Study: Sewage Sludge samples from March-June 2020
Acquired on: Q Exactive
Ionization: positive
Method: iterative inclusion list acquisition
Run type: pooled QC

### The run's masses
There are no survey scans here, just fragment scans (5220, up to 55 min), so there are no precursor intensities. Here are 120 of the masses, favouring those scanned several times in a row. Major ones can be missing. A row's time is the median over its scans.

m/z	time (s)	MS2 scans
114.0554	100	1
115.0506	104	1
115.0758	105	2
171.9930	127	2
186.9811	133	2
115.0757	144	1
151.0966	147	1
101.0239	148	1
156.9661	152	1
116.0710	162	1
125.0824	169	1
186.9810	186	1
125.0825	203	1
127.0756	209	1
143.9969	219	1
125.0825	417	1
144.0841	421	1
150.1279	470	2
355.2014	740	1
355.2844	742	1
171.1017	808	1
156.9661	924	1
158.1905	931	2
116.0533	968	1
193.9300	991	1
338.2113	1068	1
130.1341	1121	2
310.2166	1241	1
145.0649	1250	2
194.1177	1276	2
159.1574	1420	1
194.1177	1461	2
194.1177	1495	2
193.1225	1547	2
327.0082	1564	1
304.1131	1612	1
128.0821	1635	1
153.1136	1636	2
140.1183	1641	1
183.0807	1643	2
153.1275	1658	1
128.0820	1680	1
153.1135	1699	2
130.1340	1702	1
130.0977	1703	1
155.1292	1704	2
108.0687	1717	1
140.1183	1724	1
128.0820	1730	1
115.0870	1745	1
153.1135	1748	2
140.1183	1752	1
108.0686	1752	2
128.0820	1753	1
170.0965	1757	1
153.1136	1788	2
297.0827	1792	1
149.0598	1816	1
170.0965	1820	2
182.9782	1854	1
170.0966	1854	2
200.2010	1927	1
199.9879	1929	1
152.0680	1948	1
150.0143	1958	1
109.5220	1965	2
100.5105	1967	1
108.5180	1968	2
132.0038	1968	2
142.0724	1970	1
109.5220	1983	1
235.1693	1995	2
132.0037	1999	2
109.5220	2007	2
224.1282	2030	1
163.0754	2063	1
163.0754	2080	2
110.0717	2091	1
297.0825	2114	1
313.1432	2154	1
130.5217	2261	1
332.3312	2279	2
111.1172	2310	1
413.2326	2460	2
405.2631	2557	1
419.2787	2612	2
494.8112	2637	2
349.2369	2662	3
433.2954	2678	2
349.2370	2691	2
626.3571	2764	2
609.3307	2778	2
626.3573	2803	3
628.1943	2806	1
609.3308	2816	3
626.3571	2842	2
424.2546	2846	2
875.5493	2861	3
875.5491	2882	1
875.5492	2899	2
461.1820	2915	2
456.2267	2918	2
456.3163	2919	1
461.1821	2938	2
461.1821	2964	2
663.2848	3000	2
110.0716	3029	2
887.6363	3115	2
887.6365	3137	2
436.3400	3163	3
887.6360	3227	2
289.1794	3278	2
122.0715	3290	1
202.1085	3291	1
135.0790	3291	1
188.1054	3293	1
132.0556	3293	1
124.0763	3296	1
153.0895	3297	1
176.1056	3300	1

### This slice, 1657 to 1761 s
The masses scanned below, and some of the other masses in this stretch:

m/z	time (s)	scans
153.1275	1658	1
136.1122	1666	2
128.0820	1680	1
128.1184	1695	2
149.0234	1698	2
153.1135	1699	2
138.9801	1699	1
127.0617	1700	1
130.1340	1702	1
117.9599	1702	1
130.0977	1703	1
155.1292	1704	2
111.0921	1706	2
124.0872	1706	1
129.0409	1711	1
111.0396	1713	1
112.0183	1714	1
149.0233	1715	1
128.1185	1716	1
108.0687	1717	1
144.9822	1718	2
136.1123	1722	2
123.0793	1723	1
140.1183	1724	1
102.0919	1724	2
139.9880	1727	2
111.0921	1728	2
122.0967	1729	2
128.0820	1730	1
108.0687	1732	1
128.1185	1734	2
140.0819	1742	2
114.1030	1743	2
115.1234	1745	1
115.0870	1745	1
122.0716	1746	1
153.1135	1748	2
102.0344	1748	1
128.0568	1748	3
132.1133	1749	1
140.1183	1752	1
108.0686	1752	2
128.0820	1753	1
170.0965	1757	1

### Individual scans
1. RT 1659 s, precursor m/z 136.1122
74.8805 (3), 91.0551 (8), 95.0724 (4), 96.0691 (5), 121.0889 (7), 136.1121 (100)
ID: Composition C9H14N+; not identified further.
Peak formulas, by exact mass:
91.0551 C7H7+ (C2H7N lost)
121.0889 C8H11N+•
136.1121 C9H14N+ (precursor)

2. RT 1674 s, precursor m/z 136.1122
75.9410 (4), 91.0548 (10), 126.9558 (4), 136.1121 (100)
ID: Composition C9H14N+; not identified further.
Peak formulas, by exact mass:
91.0548 C7H7+ (C2H7N lost)
136.1121 C9H14N+ (precursor)

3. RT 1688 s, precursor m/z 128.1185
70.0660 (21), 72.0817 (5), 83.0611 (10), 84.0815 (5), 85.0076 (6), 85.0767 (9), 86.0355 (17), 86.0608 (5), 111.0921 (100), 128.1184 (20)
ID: Composition C6H14N3+; not identified further.
Possible structures for C6H13N3 [M+H]+ (probability):
3-(3-aminopropylamino)propanenitrile, N#CCCNCCCN (0.12)
(2-methyl-1,4,5,6-tetrahydropyrimidin-6-yl)methanamine, CC1=NCCC(CN)N1 (0.04)
none of these (0.84)
Peak formulas, by exact mass:
70.0660 C4H8N+ (C2H6N2 lost)
72.0817 C4H10N+ (C2H4N2 lost)
83.0611 C4H7N2+ (C2H7N lost)
84.0815 C5H10N+ (CH4N2 lost)
85.0767 C4H9N2+ (C2H5N lost)
111.0921 C6H11N2+ (NH3 lost)
128.1184 C6H14N3+ (precursor)

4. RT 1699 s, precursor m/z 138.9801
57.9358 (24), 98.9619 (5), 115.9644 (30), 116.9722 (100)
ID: Reads as inorganic or metal-containing ion.

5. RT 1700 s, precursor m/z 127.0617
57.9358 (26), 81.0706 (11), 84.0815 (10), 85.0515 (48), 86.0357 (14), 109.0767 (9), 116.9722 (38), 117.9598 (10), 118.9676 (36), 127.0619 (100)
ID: Best ion formula, uncertain: C4H7N4O+.

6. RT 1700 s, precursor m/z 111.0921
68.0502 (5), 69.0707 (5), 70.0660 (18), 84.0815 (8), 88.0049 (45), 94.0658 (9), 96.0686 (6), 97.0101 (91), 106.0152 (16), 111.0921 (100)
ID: Best ion formula, uncertain: C6H11N2+. Much of the strong signal is not assigned to this ion.

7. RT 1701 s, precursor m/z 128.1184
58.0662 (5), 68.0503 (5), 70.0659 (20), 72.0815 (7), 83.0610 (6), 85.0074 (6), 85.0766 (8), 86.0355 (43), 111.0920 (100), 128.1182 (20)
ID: Composition C6H14N3+; not identified further.
Possible structures for C6H13N3 [M+H]+ (probability):
3-(3-aminopropylamino)propanenitrile, N#CCCNCCCN (0.12)
(2-methyl-1,4,5,6-tetrahydropyrimidin-6-yl)methanamine, CC1=NCCC(CN)N1 (0.04)
none of these (0.84)
Peak formulas, by exact mass:
58.0662 C3H8N+ (C3H6N2 lost)
68.0503 C4H6N+ (C2H8N2 lost)
70.0659 C4H8N+ (C2H6N2 lost)
72.0815 C4H10N+ (C2H4N2 lost)
83.0610 C4H7N2+ (C2H7N lost)
85.0766 C4H9N2+ (C2H5N lost)
111.0920 C6H11N2+ (NH3 lost)
128.1182 C6H14N3+ (precursor)

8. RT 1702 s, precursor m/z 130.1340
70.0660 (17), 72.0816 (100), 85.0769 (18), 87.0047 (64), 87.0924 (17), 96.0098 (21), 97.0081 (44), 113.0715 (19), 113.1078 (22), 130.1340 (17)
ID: Best ion formula, uncertain: C6H16N3+. The call may need more than this one scan.
Possible structures for C6H15N3 [M+H]+ (probability):
N=CCNCCCCN (in silico) (0.11)
none of these (0.89)
Peak formulas, by exact mass:
70.0660 C4H8N+ (C2H8N2 lost)
72.0816 C4H10N+ (C2H6N2 lost)
85.0769 C4H9N2+ (C2H7N lost)
87.0924 C4H11N2+ (C2H5N lost)
113.1078 C6H13N2+ (NH3 lost)
130.1340 C6H16N3+ (precursor)

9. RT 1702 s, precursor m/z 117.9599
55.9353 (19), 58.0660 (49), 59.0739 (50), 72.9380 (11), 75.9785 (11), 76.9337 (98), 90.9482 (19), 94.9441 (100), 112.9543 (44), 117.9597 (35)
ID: Reads as inorganic or metal-containing ion.

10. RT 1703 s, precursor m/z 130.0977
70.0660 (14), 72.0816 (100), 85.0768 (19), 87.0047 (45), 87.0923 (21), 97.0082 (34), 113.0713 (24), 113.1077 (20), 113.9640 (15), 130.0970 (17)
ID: Best ion formula, uncertain: C5H12N3O+.
Peak formulas, by exact mass:
70.0660 C4H8N+ (CH4N2O lost)
72.0816 C4H10N+ (CH2N2O lost)
85.0768 C4H9N2+ (CH3NO lost)
87.0923 C4H11N2+ (HNCO lost)
113.0713 C5H9N2O+ (NH3 lost)
130.0970 C5H12N3O+ (precursor)

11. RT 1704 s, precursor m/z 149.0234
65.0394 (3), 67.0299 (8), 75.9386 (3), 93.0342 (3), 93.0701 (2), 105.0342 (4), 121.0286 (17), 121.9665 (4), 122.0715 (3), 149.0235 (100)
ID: Composition C8H5O3+; not identified further.
Peak formulas, by exact mass:
65.0394 C5H5+ (C3O3 lost)
93.0342 C6H5O+ (C2O2 lost)
105.0342 C7H5O+ (CO2 lost)
121.0286 C7H5O2+ (CO lost)
149.0235 C8H5O3+ (precursor)

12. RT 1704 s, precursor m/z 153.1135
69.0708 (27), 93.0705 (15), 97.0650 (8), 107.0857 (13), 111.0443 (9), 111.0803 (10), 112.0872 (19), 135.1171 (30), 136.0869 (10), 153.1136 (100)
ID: Composition C7H13N4+; not identified further.

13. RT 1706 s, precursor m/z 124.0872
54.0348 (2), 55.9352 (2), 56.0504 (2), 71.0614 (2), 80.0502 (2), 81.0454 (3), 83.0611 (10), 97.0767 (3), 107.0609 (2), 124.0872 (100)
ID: Composition C6H10N3+; not identified further.
Peak formulas, by exact mass:
54.0348 C3H4N+ (C3H6N2 lost)
56.0504 C3H6N+ (C3H4N2 lost)
71.0614 C3H7N2+ (C3H3N lost)
80.0502 C5H6N+ (CH4N2 lost)
81.0454 C4H5N2+ (C2H5N lost)
83.0611 C4H7N2+ (C2H3N lost)
97.0767 C5H9N2+ (HCN lost)
107.0609 C6H7N2+ (NH3 lost)
124.0872 C6H10N3+ (precursor)

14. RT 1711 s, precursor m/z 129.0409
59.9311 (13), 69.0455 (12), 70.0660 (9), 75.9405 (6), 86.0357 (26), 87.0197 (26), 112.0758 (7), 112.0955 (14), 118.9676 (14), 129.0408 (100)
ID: Tentatively Terbuthylazine-TP MT24 (LM1), Nc1nc(O)nc(O)n1 or a related isomer (C3H4N4O2, [M+H]+).

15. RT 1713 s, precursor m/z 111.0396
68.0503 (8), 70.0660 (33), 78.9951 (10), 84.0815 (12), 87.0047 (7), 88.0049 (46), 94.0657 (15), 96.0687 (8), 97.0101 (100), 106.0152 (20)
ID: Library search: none. No confident formula.

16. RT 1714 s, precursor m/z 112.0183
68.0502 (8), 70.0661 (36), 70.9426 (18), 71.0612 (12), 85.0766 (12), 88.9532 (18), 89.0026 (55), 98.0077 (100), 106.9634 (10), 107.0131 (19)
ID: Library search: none. No confident formula.

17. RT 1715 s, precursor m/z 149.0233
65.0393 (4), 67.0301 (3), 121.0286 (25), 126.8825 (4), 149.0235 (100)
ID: Composition C8H5O3+; not identified further.
Peak formulas, by exact mass:
65.0393 C5H5+ (C3O3 lost)
121.0286 C7H5O2+ (CO lost)
149.0235 C8H5O3+ (precursor)

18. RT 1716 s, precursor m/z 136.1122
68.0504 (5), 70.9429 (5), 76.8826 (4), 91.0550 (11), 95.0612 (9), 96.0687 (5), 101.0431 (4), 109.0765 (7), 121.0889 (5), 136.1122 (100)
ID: Composition C9H14N+; not identified further.

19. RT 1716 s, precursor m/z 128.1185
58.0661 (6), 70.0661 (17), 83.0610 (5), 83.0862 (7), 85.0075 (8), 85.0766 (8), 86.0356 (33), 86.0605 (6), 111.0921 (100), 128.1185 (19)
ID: Composition C6H14N3+; not identified further.
Possible structures for C6H13N3 [M+H]+ (probability):
3-(3-aminopropylamino)propanenitrile, N#CCCNCCCN (0.12)
(2-methyl-1,4,5,6-tetrahydropyrimidin-6-yl)methanamine, CC1=NCCC(CN)N1 (0.04)
none of these (0.84)
Peak formulas, by exact mass:
58.0661 C3H8N+ (C3H6N2 lost)
70.0661 C4H8N+ (C2H6N2 lost)
83.0610 C4H7N2+ (C2H7N lost)
85.0766 C4H9N2+ (C2H5N lost)
111.0921 C6H11N2+ (NH3 lost)
128.1185 C6H14N3+ (precursor)

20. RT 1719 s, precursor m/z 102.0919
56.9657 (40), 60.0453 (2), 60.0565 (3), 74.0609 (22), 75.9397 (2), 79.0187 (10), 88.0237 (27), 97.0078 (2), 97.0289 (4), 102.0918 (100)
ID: Composition C5H12NO+; not identified further.

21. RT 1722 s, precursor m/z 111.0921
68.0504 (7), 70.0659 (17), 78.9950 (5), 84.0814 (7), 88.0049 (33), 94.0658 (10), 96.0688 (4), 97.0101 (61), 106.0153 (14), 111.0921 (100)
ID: Composition C6H11N2+; not identified further.

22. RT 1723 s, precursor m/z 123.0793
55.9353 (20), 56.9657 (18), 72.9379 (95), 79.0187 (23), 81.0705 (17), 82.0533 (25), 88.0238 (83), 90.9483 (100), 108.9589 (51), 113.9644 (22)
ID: Best ion formula, uncertain: C8H11O+.

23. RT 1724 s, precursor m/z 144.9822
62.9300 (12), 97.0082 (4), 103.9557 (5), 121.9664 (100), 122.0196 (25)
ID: Reads as inorganic or metal-containing ion.

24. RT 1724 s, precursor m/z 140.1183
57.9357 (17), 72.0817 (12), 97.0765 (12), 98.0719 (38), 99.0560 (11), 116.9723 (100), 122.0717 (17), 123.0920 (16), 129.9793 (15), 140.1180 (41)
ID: Composition C7H14N3+; not identified further.

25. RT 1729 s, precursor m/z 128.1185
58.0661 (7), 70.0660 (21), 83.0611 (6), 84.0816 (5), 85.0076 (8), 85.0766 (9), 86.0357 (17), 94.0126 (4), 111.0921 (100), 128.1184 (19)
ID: Composition C6H14N3+; not identified further.
Possible structures for C6H13N3 [M+H]+ (probability):
(2-methyl-1,4,5,6-tetrahydropyrimidin-6-yl)methanamine, CC1=NCCC(CN)N1 (0.06)
3-(3-aminopropylamino)propanenitrile, N#CCCNCCCN (0.06)
none of these (0.88)
Peak formulas, by exact mass:
58.0661 C3H8N+ (C3H6N2 lost)
70.0660 C4H8N+ (C2H6N2 lost)
83.0611 C4H7N2+ (C2H7N lost)
84.0816 C5H10N+ (CH4N2 lost)
85.0766 C4H9N2+ (C2H5N lost)
111.0921 C6H11N2+ (NH3 lost)
128.1184 C6H14N3+ (precursor)

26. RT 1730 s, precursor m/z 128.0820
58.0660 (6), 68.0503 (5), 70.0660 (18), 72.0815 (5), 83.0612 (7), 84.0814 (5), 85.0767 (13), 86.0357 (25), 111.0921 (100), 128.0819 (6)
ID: Best ion formula, uncertain: C5H10N3O+.

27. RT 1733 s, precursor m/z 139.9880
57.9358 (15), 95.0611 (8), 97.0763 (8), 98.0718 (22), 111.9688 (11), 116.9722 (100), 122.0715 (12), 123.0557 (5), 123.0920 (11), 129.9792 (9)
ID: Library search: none. No confident formula.

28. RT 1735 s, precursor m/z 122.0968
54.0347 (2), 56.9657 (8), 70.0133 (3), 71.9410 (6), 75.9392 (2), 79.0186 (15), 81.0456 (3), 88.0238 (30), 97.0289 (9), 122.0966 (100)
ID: Best ion formula, uncertain: C8H12N+. The call may need more than this one scan.

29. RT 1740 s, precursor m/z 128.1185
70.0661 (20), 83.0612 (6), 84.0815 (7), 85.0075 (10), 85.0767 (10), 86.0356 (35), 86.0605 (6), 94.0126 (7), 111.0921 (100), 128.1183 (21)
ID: Composition C6H14N3+; not identified further.
Possible structures for C6H13N3 [M+H]+ (probability):
3-(3-aminopropylamino)propanenitrile, N#CCCNCCCN (0.12)
(2-methyl-1,4,5,6-tetrahydropyrimidin-6-yl)methanamine, CC1=NCCC(CN)N1 (0.04)
none of these (0.84)
Peak formulas, by exact mass:
70.0661 C4H8N+ (C2H6N2 lost)
83.0612 C4H7N2+ (C2H7N lost)
84.0815 C5H10N+ (CH4N2 lost)
85.0767 C4H9N2+ (C2H5N lost)
111.0921 C6H11N2+ (NH3 lost)
128.1183 C6H14N3+ (precursor)

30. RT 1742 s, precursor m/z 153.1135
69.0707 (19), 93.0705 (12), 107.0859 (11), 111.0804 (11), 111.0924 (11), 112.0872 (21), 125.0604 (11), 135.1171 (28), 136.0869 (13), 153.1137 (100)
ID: Composition C7H13N4+; not identified further.
Peak formulas, by exact mass:
69.0707 C5H9+ (C2H4N4 lost)
111.0924 C6H11N2+ (CH2N2 lost)
112.0872 C5H10N3+ (C2H3N lost)
136.0869 C7H10N3+ (NH3 lost)
153.1137 C7H13N4+ (precursor)

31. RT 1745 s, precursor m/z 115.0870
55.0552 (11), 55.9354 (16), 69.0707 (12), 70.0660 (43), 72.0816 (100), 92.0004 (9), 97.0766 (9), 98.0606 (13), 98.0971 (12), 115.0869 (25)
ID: Likely formula C5H10N2O ([M+H]+, ion C5H11N2O+).
Peak formulas, by exact mass:
55.0552 C4H7+ (CH4N2O lost)
70.0660 C4H8N+ (CH3NO lost)
72.0816 C4H10N+ (HNCO lost)
97.0766 C5H9N2+ (H2O lost)
98.0606 C5H8NO+ (NH3 lost)
115.0869 C5H11N2O+ (precursor)

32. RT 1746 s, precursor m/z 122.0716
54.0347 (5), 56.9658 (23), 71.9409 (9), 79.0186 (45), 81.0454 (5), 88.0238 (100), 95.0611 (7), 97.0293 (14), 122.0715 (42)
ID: Best ion formula, uncertain: C6H8N3+. The call may need more than this one scan.

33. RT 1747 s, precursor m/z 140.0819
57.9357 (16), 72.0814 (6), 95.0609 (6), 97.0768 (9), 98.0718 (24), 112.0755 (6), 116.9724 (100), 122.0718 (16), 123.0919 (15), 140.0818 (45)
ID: Likely formula C6H9N3O ([M+H]+, ion C6H10N3O+). Much of the strong signal is not assigned to this ion.

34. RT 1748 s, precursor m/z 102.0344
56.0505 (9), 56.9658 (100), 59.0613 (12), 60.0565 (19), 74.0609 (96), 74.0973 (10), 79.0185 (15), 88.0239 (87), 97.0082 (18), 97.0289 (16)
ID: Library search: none. No confident formula.

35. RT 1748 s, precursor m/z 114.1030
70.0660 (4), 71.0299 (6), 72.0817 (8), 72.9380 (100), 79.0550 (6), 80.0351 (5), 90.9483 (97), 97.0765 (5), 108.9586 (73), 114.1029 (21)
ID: Best ion formula, uncertain: C5H12N3+. Much of the strong signal is not assigned to this ion.

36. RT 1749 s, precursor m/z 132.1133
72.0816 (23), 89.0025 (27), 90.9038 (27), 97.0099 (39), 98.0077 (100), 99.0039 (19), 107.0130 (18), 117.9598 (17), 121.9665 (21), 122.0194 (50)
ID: Elutes with scan 31, and together they fit one molecule, C5H10N2O, as [M+H]+ there and [M+NH4]+ here. So this ion is probably C5H14N3O+.

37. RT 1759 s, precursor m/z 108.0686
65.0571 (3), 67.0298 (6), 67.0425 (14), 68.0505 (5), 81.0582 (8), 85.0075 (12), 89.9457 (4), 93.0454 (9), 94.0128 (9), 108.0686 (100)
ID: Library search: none. No confident formula. Losses from the precursor: HCN to 81.0582. Fragments with one fitting formula: 93.0454 C5H5N2+, 67.0298 C3H3N2+.

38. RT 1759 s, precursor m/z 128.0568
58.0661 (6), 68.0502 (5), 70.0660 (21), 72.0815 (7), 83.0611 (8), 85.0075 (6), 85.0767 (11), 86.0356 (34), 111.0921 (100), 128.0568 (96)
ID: Likely formula C3H5N5O ([M+H]+, ion C3H6N5O+).

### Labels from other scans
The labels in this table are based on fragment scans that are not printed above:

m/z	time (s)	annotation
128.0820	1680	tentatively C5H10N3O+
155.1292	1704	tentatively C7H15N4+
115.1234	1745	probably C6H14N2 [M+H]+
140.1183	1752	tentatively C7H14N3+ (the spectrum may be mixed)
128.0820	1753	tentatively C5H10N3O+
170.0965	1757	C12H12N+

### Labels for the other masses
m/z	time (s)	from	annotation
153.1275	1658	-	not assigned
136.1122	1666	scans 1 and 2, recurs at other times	C9H14N+ (perhaps background, or a peak's tail)
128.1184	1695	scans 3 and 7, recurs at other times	C6H14N3+ (perhaps background, or a peak's tail)
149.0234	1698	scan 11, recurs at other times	C8H5O3+ (perhaps background, or a peak's tail)
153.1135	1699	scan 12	probably C7H13N4+
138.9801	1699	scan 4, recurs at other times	probably an inorganic or metal-containing ion (perhaps background, or a peak's tail)
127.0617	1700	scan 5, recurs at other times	tentatively C4H7N4O+ (perhaps background, or a peak's tail)
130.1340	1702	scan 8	tentatively C6H16N3+
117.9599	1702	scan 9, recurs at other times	probably an inorganic or metal-containing ion (perhaps background, or a peak's tail)
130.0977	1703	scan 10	tentatively C5H12N3O+
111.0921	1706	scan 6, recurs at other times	tentatively C6H11N2+ (the spectrum may be mixed) (perhaps background, or a peak's tail)
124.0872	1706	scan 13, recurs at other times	C6H10N3+ (perhaps background, or a peak's tail)
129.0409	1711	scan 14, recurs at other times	tentatively Terbuthylazine-TP MT24 (LM1) or an isomer, C3H4N4O2 [M+H]+ (perhaps background, or a peak's tail)
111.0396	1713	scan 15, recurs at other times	not assigned (perhaps background, or a peak's tail)
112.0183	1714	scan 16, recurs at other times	not assigned (perhaps background, or a peak's tail)
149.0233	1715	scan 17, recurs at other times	C8H5O3+ (perhaps background, or a peak's tail)
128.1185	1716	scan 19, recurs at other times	C6H14N3+ (perhaps background, or a peak's tail)
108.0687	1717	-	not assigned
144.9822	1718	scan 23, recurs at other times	probably an inorganic or metal-containing ion (perhaps background, or a peak's tail)
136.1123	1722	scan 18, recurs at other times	probably C9H14N+ (perhaps background, or a peak's tail)
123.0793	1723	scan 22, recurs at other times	tentatively C8H11O+ (perhaps background, or a peak's tail)
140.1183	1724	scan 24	probably C7H14N3+
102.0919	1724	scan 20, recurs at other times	probably C5H12NO+ (perhaps background, or a peak's tail)
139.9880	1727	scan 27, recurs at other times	not assigned (perhaps background, or a peak's tail)
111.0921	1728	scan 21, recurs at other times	probably C6H11N2+ (perhaps background, or a peak's tail)
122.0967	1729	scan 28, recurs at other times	tentatively C8H12N+ (perhaps background, or a peak's tail)
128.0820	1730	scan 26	tentatively C5H10N3O+
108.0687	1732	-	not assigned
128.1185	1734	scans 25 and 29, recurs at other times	C6H14N3+ (perhaps background, or a peak's tail)
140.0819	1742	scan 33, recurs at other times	probably C6H9N3O [M+H]+ (the spectrum may be mixed) (perhaps background, or a peak's tail)
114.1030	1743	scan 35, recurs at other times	tentatively C5H12N3+ (the spectrum may be mixed) (perhaps background, or a peak's tail)
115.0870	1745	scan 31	probably C5H10N2O [M+H]+
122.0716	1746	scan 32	tentatively C6H8N3+
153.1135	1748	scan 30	C7H13N4+
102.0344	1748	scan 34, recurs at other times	not assigned (perhaps background, or a peak's tail)
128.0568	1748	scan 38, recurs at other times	probably C3H5N5O [M+H]+ (perhaps background, or a peak's tail)
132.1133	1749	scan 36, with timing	probably [M+NH4]+ of the molecule that gives 115.0870 (C5H10N2O)
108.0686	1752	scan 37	not assigned

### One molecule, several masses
- At 1745 s, 2 masses probably come from one molecule, C5H10N2O: 115.0870 [M+H]+ and 132.1133 [M+NH4]+.